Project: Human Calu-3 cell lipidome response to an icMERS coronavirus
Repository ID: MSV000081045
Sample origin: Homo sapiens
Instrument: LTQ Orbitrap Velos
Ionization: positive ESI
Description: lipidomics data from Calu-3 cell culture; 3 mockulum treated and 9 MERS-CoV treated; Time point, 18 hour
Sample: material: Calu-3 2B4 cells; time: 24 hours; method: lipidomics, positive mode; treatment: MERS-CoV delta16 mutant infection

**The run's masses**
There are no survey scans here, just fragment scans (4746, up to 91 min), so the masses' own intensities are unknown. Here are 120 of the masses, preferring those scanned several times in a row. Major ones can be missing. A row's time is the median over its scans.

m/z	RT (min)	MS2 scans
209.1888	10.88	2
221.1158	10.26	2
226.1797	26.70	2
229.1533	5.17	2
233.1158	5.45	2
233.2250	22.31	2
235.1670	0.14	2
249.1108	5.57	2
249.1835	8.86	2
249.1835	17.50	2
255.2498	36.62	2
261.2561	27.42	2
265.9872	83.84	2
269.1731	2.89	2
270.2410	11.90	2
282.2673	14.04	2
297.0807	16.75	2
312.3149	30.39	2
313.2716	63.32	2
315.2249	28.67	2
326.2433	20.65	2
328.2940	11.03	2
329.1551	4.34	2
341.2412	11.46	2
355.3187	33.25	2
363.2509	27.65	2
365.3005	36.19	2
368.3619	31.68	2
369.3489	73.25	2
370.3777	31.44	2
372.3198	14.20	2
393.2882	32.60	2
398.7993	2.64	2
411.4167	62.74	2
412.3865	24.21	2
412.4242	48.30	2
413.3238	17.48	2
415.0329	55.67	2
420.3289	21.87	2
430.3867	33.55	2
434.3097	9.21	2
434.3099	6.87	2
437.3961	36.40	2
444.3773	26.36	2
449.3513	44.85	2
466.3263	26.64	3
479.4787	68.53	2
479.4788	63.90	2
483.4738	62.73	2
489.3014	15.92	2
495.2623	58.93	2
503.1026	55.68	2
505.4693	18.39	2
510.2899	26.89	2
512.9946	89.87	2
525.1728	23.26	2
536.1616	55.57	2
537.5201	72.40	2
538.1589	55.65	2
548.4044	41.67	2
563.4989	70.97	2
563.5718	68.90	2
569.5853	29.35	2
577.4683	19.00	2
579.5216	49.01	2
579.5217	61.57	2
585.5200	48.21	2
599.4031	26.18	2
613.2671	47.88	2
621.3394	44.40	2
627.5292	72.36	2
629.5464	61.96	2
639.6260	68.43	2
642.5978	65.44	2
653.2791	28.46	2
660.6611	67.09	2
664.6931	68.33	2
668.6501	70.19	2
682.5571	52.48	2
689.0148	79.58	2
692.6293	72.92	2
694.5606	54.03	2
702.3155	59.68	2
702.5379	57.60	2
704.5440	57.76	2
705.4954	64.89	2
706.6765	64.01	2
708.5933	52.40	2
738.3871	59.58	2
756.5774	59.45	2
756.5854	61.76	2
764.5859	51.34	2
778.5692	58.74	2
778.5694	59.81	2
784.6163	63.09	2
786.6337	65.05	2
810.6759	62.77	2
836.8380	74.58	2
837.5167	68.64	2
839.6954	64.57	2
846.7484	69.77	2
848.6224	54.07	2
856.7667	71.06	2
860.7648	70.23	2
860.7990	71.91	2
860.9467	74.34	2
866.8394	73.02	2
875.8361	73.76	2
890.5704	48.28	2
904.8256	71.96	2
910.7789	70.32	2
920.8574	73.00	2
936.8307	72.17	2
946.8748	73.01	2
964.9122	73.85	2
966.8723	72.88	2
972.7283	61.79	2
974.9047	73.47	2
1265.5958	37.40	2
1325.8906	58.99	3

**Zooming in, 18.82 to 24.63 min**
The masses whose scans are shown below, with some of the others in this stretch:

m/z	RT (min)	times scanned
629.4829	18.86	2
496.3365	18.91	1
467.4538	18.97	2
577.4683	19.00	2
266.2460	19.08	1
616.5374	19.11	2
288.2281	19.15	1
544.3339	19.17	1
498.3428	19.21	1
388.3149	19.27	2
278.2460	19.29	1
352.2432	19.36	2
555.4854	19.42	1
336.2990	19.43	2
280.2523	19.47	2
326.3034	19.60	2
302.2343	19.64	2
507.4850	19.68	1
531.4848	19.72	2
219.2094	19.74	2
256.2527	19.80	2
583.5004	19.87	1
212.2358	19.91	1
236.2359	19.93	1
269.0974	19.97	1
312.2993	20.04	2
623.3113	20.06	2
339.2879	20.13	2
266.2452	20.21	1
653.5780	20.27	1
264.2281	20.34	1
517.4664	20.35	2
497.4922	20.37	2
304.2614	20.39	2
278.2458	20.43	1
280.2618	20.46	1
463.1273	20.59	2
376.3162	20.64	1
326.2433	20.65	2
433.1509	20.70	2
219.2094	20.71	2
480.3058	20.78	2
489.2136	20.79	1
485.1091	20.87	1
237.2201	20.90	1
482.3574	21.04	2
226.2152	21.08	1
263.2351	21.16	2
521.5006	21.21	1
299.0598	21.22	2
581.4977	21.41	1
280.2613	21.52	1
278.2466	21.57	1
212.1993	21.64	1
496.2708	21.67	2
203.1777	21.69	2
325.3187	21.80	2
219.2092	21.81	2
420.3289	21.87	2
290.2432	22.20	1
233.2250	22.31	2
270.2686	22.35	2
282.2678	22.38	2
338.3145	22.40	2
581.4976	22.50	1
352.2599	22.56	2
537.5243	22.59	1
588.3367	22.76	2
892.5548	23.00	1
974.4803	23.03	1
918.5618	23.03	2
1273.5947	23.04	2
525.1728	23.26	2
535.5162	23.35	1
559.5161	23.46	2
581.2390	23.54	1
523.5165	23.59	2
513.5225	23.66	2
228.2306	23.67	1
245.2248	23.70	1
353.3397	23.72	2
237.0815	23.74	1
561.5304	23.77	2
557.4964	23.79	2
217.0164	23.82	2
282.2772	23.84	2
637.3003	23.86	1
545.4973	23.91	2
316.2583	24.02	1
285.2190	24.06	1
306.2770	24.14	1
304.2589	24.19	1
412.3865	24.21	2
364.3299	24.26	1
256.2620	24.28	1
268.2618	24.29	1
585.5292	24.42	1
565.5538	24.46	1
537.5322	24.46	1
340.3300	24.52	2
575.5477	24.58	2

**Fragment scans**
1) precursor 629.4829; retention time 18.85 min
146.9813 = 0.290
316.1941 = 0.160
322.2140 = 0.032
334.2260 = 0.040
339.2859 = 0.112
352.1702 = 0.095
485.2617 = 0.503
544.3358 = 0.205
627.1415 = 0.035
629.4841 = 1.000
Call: Tentative composition C36H66N2NaO5+. Another ion of the same compound would help confirm this.

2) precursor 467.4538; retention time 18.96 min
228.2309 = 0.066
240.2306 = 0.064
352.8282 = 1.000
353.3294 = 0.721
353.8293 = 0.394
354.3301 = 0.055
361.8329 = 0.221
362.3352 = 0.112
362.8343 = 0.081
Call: Tentative composition C29H59N2O2+.

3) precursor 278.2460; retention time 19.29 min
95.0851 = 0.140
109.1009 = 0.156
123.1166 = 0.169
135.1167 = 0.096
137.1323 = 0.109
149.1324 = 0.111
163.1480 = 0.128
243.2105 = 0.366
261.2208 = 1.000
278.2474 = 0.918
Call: The ion is C18H32NO+. Confidence 0.98.
Peak assignments: 278.2474 C18H32NO+ precursor | 261.2208 C18H29O+ loss of NH3 | 243.2105 C18H27+ loss of H2O + NH3 | 163.1480 C12H19+ loss of C6H13NO | 149.1324 C11H17+ loss of C7H15NO | 137.1323 C10H17+ loss of C8H15NO | 135.1167 C10H15+ loss of C8H17NO | 123.1166 C9H15+ loss of C9H17NO | 109.1009 C8H13+ loss of C10H19NO | 95.0851 C7H11+ loss of C11H21NO

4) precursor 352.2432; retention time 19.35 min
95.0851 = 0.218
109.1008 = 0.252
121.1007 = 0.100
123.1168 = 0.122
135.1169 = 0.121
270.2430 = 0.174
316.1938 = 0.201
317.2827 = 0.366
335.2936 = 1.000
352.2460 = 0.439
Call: Small ions: 135.1169 C10H15+, 123.1168 C9H15+, 121.1007 C9H13+, 109.1008 C8H13+, 95.0851 C7H11+.

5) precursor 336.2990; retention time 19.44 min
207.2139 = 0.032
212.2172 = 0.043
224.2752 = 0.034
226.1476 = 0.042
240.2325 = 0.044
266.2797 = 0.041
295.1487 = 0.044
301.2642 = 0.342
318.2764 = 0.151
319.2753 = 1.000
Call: Tentative composition C20H38N3O+. A better scan would help confirm this.

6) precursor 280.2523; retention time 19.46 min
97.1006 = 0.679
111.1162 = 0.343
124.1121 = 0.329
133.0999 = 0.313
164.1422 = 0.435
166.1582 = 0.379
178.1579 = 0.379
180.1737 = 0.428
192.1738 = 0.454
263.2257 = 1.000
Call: No annotation.

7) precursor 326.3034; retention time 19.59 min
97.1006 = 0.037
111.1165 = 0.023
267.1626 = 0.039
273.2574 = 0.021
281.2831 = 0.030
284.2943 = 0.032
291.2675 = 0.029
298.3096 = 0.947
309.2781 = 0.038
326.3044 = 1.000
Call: The ion is C20H40NO2+. Confidence 1.00.
Peak assignments: 326.3044 C20H40NO2+ precursor | 298.3096 C19H40NO+ loss of CO

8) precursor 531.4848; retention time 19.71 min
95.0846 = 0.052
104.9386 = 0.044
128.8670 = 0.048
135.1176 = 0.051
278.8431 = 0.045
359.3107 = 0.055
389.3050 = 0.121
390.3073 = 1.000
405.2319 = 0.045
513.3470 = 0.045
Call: Tentative composition C34H63N2O2+. A better scan would help confirm this. Some main peaks are unassigned, so the spectrum may be mixed.

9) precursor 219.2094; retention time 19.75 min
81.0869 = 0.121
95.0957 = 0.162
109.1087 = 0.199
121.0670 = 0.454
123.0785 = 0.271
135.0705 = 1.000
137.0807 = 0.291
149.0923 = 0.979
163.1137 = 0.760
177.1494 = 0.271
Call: The ion is C16H27+. A better scan would help confirm this. Some main peaks are unassigned, so the spectrum may be mixed.

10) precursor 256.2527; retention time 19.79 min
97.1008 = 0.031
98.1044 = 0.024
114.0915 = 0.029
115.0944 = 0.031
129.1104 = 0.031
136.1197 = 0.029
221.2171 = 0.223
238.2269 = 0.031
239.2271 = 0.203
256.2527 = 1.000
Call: Precursor loses NH3 to 239.2271, H2O + NH3 to 221.2171.

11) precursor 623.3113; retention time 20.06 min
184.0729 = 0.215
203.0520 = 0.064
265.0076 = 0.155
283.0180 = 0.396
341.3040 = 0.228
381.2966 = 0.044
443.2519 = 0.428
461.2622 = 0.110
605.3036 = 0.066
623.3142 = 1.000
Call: Level 4: C33H40F2N6O4 | [M+H]+.
Peak assignments: 623.3142 C33H41F2N6O4+ precursor | 605.3036 C33H39F2N6O3+ loss of H2O

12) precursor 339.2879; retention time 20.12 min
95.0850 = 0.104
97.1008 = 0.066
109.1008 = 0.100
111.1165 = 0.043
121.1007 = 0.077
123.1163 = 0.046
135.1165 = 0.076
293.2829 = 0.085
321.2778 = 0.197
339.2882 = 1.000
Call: Likely formula C21H38O3 ([M+H]+, ion C21H39O3+). Confidence 0.72.
Peak assignments: 339.2882 C21H39O3+ precursor | 321.2778 C21H37O2+ loss of H2O | 293.2829 C20H37O+ loss of CH2O2 | 135.1165 C10H15+ | 123.1163 C9H15+ | 121.1007 C9H13+ | 111.1165 C8H15+ | 109.1008 C8H13+ | 97.1008 C7H13+ | 95.0850 C7H11+

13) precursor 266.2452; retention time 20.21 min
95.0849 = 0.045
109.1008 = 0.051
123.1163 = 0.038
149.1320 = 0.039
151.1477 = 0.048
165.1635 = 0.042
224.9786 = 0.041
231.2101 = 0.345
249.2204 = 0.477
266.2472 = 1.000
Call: The ion is C17H32NO+. Confidence 0.96.
Peak assignments: 266.2472 C17H32NO+ precursor | 249.2204 C17H29O+ loss of NH3 | 231.2101 C17H27+ loss of H2O + NH3 | 165.1635 C12H21+ loss of C5H11NO | 151.1477 C11H19+ loss of C6H13NO | 149.1320 C11H17+ loss of C6H15NO | 123.1163 C9H15+ loss of C8H17NO | 109.1008 C8H13+ loss of C9H19NO | 95.0849 C7H11+ loss of C10H21NO

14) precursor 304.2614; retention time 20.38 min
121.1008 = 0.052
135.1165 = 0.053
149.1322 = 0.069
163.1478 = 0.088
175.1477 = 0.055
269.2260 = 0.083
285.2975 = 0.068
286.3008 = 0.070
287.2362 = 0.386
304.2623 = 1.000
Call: The ion is C20H34NO+. Confidence 1.00. Likely class: Fatty Acyls.
Peak assignments: 304.2623 C20H34NO+ precursor | 287.2362 C20H31O+ loss of NH3 | 269.2260 C20H29+ loss of H2O + NH3 | 175.1477 C13H19+ loss of C7H15NO | 163.1478 C12H19+ loss of C8H15NO | 149.1322 C11H17+ loss of C9H17NO | 135.1165 C10H15+ loss of C10H19NO | 121.1008 C9H13+ loss of C11H21NO

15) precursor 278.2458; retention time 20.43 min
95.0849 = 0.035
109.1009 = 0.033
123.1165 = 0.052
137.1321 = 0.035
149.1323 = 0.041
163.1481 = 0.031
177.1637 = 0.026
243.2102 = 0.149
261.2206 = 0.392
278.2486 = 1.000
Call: The ion is C18H32NO+. Confidence 0.98.
Peak assignments: 278.2486 C18H32NO+ precursor | 261.2206 C18H29O+ loss of NH3 | 243.2102 C18H27+ loss of H2O + NH3 | 177.1637 C13H21+ loss of C5H11NO | 163.1481 C12H19+ loss of C6H13NO | 149.1323 C11H17+ loss of C7H15NO | 137.1321 C10H17+ loss of C8H15NO | 123.1165 C9H15+ loss of C9H17NO | 109.1009 C8H13+ loss of C10H19NO | 95.0849 C7H11+ loss of C11H21NO

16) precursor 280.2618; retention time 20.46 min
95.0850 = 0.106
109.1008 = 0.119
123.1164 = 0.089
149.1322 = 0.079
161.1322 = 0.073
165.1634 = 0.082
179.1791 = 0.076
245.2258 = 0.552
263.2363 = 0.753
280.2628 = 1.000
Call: The ion is C18H34NO+. Confidence 1.00.
Peak assignments: 280.2628 C18H34NO+ precursor | 263.2363 C18H31O+ loss of NH3 | 245.2258 C18H29+ loss of H2O + NH3 | 179.1791 C13H23+ loss of C5H11NO | 165.1634 C12H21+ loss of C6H13NO | 149.1322 C11H17+ loss of C7H17NO | 123.1164 C9H15+ loss of C9H19NO | 109.1008 C8H13+ loss of C10H21NO | 95.0850 C7H11+ loss of C11H23NO

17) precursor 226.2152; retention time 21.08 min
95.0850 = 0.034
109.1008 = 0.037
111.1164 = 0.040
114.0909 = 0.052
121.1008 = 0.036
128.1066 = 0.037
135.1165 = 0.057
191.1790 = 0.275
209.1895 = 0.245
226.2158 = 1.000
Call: The ion is C14H28NO+. Confidence 0.92. Likely class: Fatty Acyls.
Peak assignments: 226.2158 C14H28NO+ precursor | 209.1895 C14H25O+ loss of NH3 | 191.1790 C14H23+ loss of H2O + NH3 | 128.1066 C7H14NO+ loss of C7H14 | 121.1008 C9H13+ | 114.0909 C6H12NO+ loss of C8H16 | 111.1164 C8H15+ loss of C6H13NO | 109.1008 C8H13+ loss of C6H15NO | 95.0850 C7H11+ loss of C7H17NO

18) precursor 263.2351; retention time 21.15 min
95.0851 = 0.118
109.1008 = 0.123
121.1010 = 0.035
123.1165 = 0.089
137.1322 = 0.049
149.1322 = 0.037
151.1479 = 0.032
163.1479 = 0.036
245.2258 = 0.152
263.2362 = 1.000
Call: The ion is C18H31O+. Confidence 1.00. Likely class: Fatty Acyls.
Peak assignments: 263.2362 C18H31O+ precursor | 245.2258 C18H29+ loss of H2O | 163.1479 C12H19+ loss of C6H12O | 151.1479 C11H19+ loss of C7H12O | 149.1322 C11H17+ loss of C7H14O | 137.1322 C10H17+ loss of C8H14O | 123.1165 C9H15+ loss of C9H16O | 121.1010 C9H13+ loss of C9H18O | 109.1008 C8H13+ loss of C10H18O | 95.0851 C7H11+ loss of C11H20O

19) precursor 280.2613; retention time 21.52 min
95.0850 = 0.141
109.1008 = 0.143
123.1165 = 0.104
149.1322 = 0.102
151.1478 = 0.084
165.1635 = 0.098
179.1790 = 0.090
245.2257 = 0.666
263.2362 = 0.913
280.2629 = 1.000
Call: The ion is C18H34NO+. Confidence 1.00.
Peak assignments: 280.2629 C18H34NO+ precursor | 263.2362 C18H31O+ loss of NH3 | 245.2257 C18H29+ loss of H2O + NH3 | 179.1790 C13H23+ loss of C5H11NO | 165.1635 C12H21+ loss of C6H13NO | 151.1478 C11H19+ loss of C7H15NO | 149.1322 C11H17+ loss of C7H17NO | 123.1165 C9H15+ loss of C9H19NO | 109.1008 C8H13+ loss of C10H21NO | 95.0850 C7H11+ loss of C11H23NO

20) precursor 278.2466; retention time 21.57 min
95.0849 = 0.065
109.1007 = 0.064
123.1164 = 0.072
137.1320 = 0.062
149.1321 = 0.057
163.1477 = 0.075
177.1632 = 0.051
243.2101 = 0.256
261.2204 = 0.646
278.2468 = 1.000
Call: The ion is C18H32NO+. Confidence 0.98.
Peak assignments: 278.2468 C18H32NO+ precursor | 261.2204 C18H29O+ loss of NH3 | 243.2101 C18H27+ loss of H2O + NH3 | 177.1632 C13H21+ loss of C5H11NO | 163.1477 C12H19+ loss of C6H13NO | 149.1321 C11H17+ loss of C7H15NO | 137.1320 C10H17+ loss of C8H15NO | 123.1164 C9H15+ loss of C9H17NO | 109.1007 C8H13+ loss of C10H19NO | 95.0849 C7H11+ loss of C11H21NO

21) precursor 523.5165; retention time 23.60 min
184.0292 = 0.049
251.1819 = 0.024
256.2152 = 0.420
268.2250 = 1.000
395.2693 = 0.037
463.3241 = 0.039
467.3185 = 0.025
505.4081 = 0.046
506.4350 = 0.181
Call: The ion is C33H67N2O2+. A better scan would help confirm this.

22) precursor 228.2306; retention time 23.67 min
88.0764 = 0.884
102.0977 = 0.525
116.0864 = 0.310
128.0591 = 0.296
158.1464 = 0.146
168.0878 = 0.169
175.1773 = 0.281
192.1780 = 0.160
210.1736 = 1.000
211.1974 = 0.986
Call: Tentative composition C14H30NO+. Some main peaks are unassigned, so the spectrum may be mixed.

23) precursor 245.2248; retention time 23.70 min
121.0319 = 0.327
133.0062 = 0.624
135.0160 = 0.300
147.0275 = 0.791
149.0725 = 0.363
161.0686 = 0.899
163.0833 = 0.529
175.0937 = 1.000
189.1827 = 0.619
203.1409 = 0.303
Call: The ion is C18H29+. A better scan would help confirm this. Some main peaks are unassigned, so the spectrum may be mixed.

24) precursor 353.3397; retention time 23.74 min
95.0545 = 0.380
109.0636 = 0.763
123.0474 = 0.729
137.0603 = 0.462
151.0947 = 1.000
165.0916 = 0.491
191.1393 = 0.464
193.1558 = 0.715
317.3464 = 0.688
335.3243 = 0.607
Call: The ion is C23H45O2+. A better scan would help confirm this. Some main peaks are unassigned, so the spectrum may be mixed.

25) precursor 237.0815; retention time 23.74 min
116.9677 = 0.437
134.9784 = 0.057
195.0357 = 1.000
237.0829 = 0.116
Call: Likely inorganic or metal-containing ion. Confidence 0.93.

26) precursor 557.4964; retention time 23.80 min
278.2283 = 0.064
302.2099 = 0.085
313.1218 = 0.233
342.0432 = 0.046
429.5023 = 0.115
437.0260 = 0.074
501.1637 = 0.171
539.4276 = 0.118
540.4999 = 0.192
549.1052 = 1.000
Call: Tentative composition C34H66N2NaO2+. Another ion of the same compound would help confirm this. Some main peaks are unassigned, so the spectrum may be mixed.

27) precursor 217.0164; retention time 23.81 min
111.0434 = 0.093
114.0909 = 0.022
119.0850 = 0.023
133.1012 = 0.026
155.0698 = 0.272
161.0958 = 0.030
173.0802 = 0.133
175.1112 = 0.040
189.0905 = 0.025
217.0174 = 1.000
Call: Unknown.

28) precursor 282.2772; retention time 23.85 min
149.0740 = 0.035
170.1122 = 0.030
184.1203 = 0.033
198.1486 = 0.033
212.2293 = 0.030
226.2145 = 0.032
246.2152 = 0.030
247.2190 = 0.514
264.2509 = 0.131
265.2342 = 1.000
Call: Tentative composition C18H36NO+. Some main peaks are unassigned, so the spectrum may be mixed.

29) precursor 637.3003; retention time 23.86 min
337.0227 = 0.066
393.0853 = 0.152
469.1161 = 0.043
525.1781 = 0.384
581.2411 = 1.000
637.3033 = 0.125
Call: Tentative formulas, best first: C27H50NaO15+ 0.74. The first would be C27H50O15 as [M+Na]+. If C27H50NaO15+: fragment formulas: 581.2411 C23H42NaO15+, 525.1781 C19H34NaO15+, 469.1161 C15H26NaO15+, 393.0853 C11H21O15+. Precursor loses C4H8 to 581.2411.

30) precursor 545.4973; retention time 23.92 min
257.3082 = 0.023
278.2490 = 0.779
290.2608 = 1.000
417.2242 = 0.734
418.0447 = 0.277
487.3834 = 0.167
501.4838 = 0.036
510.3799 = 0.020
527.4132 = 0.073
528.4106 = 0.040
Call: Tentative composition C33H66N2NaO2+. Another ion of the same compound would help confirm this.

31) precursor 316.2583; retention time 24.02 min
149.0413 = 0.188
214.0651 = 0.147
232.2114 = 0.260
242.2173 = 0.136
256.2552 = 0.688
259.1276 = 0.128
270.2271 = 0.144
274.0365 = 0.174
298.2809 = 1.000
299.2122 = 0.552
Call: Tentative composition C19H35NNaO+. Another ion of the same compound would help confirm this.

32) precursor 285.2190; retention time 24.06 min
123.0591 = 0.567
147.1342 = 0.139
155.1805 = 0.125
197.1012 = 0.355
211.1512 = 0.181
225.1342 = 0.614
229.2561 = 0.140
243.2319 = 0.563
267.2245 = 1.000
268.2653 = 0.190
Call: Tentative composition C20H29O+. A better scan would help confirm this. Some main peaks are unassigned, so the spectrum may be mixed.

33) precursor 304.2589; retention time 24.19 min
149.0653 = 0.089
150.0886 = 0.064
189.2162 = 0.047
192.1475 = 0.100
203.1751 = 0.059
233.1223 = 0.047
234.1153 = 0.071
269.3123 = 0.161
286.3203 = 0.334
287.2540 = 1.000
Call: The ion is C18H35NNaO+. Another ion of the same compound would help confirm this. Some main peaks are unassigned, so the spectrum may be mixed.

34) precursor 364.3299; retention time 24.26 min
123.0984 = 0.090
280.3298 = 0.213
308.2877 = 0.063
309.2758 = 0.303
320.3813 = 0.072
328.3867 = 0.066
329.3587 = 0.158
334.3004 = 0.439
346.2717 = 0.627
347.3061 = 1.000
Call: Tentative composition C22H42N3O+.

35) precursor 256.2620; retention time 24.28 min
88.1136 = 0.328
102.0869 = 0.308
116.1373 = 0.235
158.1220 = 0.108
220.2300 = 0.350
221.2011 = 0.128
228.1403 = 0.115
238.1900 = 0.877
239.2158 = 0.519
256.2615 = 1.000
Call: Tentative composition C16H34NO+. A better scan would help confirm this. Some main peaks are unassigned, so the spectrum may be mixed.

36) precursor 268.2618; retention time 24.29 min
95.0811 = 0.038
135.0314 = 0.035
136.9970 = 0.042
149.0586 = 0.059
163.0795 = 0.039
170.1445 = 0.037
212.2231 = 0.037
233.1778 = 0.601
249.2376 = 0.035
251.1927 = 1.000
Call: The ion is C17H34NO+. A better scan would help confirm this. Some main peaks are unassigned, so the spectrum may be mixed.

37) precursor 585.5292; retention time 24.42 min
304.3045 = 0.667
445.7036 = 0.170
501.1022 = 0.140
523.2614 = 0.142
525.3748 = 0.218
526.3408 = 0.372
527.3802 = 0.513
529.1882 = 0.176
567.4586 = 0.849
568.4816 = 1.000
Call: The ion is C36H70N2NaO2+. Another ion of the same compound would help confirm this. Some main peaks are unassigned, so the spectrum may be mixed.

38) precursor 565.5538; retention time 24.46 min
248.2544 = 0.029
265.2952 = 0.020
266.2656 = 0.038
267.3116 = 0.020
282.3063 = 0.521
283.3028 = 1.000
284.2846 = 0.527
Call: Tentative composition C36H71N2O2+. The selected precursor is its M+2 isotope peak.

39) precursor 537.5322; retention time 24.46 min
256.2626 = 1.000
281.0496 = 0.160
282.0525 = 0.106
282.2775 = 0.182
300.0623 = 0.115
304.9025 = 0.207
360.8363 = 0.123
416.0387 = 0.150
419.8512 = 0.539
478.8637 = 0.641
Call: Likely siloxane background ion. A better scan would help confirm this. Confidence 0.93.

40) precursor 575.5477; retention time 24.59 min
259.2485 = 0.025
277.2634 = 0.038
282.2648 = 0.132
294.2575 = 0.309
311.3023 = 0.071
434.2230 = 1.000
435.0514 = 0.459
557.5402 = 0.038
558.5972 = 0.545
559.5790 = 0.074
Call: Tentative composition C37H71N2O2+. A better scan would help confirm this. Some main peaks are unassigned, so the spectrum may be mixed.

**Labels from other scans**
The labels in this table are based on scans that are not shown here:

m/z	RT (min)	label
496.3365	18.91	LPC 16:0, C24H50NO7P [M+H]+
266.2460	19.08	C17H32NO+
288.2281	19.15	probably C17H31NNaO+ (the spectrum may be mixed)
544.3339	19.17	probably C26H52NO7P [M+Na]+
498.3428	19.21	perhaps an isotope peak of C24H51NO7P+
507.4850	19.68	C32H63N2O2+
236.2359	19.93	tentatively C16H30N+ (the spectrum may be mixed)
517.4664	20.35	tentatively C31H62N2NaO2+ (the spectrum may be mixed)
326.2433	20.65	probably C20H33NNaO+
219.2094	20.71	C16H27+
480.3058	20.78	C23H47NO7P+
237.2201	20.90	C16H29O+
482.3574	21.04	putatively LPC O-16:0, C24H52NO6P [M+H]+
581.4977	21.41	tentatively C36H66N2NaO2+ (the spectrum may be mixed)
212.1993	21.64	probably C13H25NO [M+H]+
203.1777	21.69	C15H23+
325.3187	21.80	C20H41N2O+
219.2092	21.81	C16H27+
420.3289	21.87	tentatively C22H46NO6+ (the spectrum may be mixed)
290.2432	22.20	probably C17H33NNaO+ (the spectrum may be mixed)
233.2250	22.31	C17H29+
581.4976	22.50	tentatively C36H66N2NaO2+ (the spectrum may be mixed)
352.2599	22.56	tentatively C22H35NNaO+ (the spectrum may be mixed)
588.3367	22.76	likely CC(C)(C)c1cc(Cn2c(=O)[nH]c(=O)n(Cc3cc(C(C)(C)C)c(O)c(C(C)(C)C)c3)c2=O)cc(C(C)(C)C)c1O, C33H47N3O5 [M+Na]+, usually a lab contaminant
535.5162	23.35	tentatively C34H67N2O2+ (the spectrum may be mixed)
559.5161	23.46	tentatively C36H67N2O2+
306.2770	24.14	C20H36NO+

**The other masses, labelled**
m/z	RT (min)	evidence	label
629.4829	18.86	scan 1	tentatively C36H66N2NaO5+
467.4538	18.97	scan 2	tentatively C29H59N2O2+
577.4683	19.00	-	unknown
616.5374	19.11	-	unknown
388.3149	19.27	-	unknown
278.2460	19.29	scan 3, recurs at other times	C18H32NO+ (perhaps background, or a peak's tail)
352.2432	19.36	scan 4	unknown
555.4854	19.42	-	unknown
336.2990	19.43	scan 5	tentatively C20H38N3O+
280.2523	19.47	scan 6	unknown
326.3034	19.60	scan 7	C20H40NO2+
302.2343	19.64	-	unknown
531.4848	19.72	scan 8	tentatively C34H63N2O2+ (the spectrum may be mixed)
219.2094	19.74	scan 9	probably C16H27+ (the spectrum may be mixed)
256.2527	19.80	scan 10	unknown
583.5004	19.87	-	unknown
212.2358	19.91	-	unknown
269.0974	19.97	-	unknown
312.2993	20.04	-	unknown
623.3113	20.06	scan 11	probably C33H40F2N6O4 [M+H]+
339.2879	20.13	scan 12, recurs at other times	probably C21H38O3 [M+H]+ (perhaps background, or a peak's tail)
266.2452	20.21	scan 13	C17H32NO+
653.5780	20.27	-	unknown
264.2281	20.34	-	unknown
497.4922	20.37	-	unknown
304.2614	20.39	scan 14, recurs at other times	C20H34NO+ (perhaps background, or a peak's tail)
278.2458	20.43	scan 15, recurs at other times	C18H32NO+ (perhaps background, or a peak's tail)
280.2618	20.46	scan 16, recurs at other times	C18H34NO+ (perhaps background, or a peak's tail)
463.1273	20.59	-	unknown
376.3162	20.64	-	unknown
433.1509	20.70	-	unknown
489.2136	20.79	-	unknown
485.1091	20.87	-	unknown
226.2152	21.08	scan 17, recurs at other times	C14H28NO+ (perhaps background, or a peak's tail)
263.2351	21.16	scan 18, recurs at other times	C18H31O+ (perhaps background, or a peak's tail)
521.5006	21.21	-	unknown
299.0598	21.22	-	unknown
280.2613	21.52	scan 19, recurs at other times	C18H34NO+ (perhaps background, or a peak's tail)
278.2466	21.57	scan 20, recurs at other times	C18H32NO+ (perhaps background, or a peak's tail)
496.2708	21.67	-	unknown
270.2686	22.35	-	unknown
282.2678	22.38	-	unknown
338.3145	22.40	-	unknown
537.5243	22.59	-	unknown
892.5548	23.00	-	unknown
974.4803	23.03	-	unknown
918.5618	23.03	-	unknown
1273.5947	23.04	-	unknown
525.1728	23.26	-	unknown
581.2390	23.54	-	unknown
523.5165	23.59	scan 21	probably C33H67N2O2+
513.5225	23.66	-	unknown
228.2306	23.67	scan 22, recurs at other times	tentatively C14H30NO+ (the spectrum may be mixed) (perhaps background, or a peak's tail)
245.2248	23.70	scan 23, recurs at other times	probably C18H29+ (the spectrum may be mixed) (perhaps background, or a peak's tail)
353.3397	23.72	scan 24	probably C23H45O2+ (the spectrum may be mixed)
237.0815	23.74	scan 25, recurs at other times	probably an inorganic or metal-containing ion (perhaps background, or a peak's tail)
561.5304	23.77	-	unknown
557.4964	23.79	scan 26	tentatively C34H66N2NaO2+ (the spectrum may be mixed)
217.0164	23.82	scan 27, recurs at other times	unknown (perhaps background, or a peak's tail)
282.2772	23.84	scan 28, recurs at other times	tentatively C18H36NO+ (the spectrum may be mixed) (perhaps background, or a peak's tail)
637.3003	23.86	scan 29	unknown
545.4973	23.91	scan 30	tentatively C33H66N2NaO2+
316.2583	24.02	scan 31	tentatively C19H35NNaO+
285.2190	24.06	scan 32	tentatively C20H29O+ (the spectrum may be mixed)
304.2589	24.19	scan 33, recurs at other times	probably C18H35NNaO+ (the spectrum may be mixed) (perhaps background, or a peak's tail)
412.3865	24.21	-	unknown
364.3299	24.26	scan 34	tentatively C22H42N3O+
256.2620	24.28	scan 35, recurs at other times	tentatively C16H34NO+ (the spectrum may be mixed) (perhaps background, or a peak's tail)
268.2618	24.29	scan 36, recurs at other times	probably C17H34NO+ (the spectrum may be mixed) (perhaps background, or a peak's tail)
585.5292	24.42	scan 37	probably C36H70N2NaO2+ (the spectrum may be mixed)
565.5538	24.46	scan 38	perhaps an isotope peak of C36H71N2O2+
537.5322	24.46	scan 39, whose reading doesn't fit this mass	unknown
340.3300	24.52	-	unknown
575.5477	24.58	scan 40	tentatively C37H71N2O2+ (the spectrum may be mixed)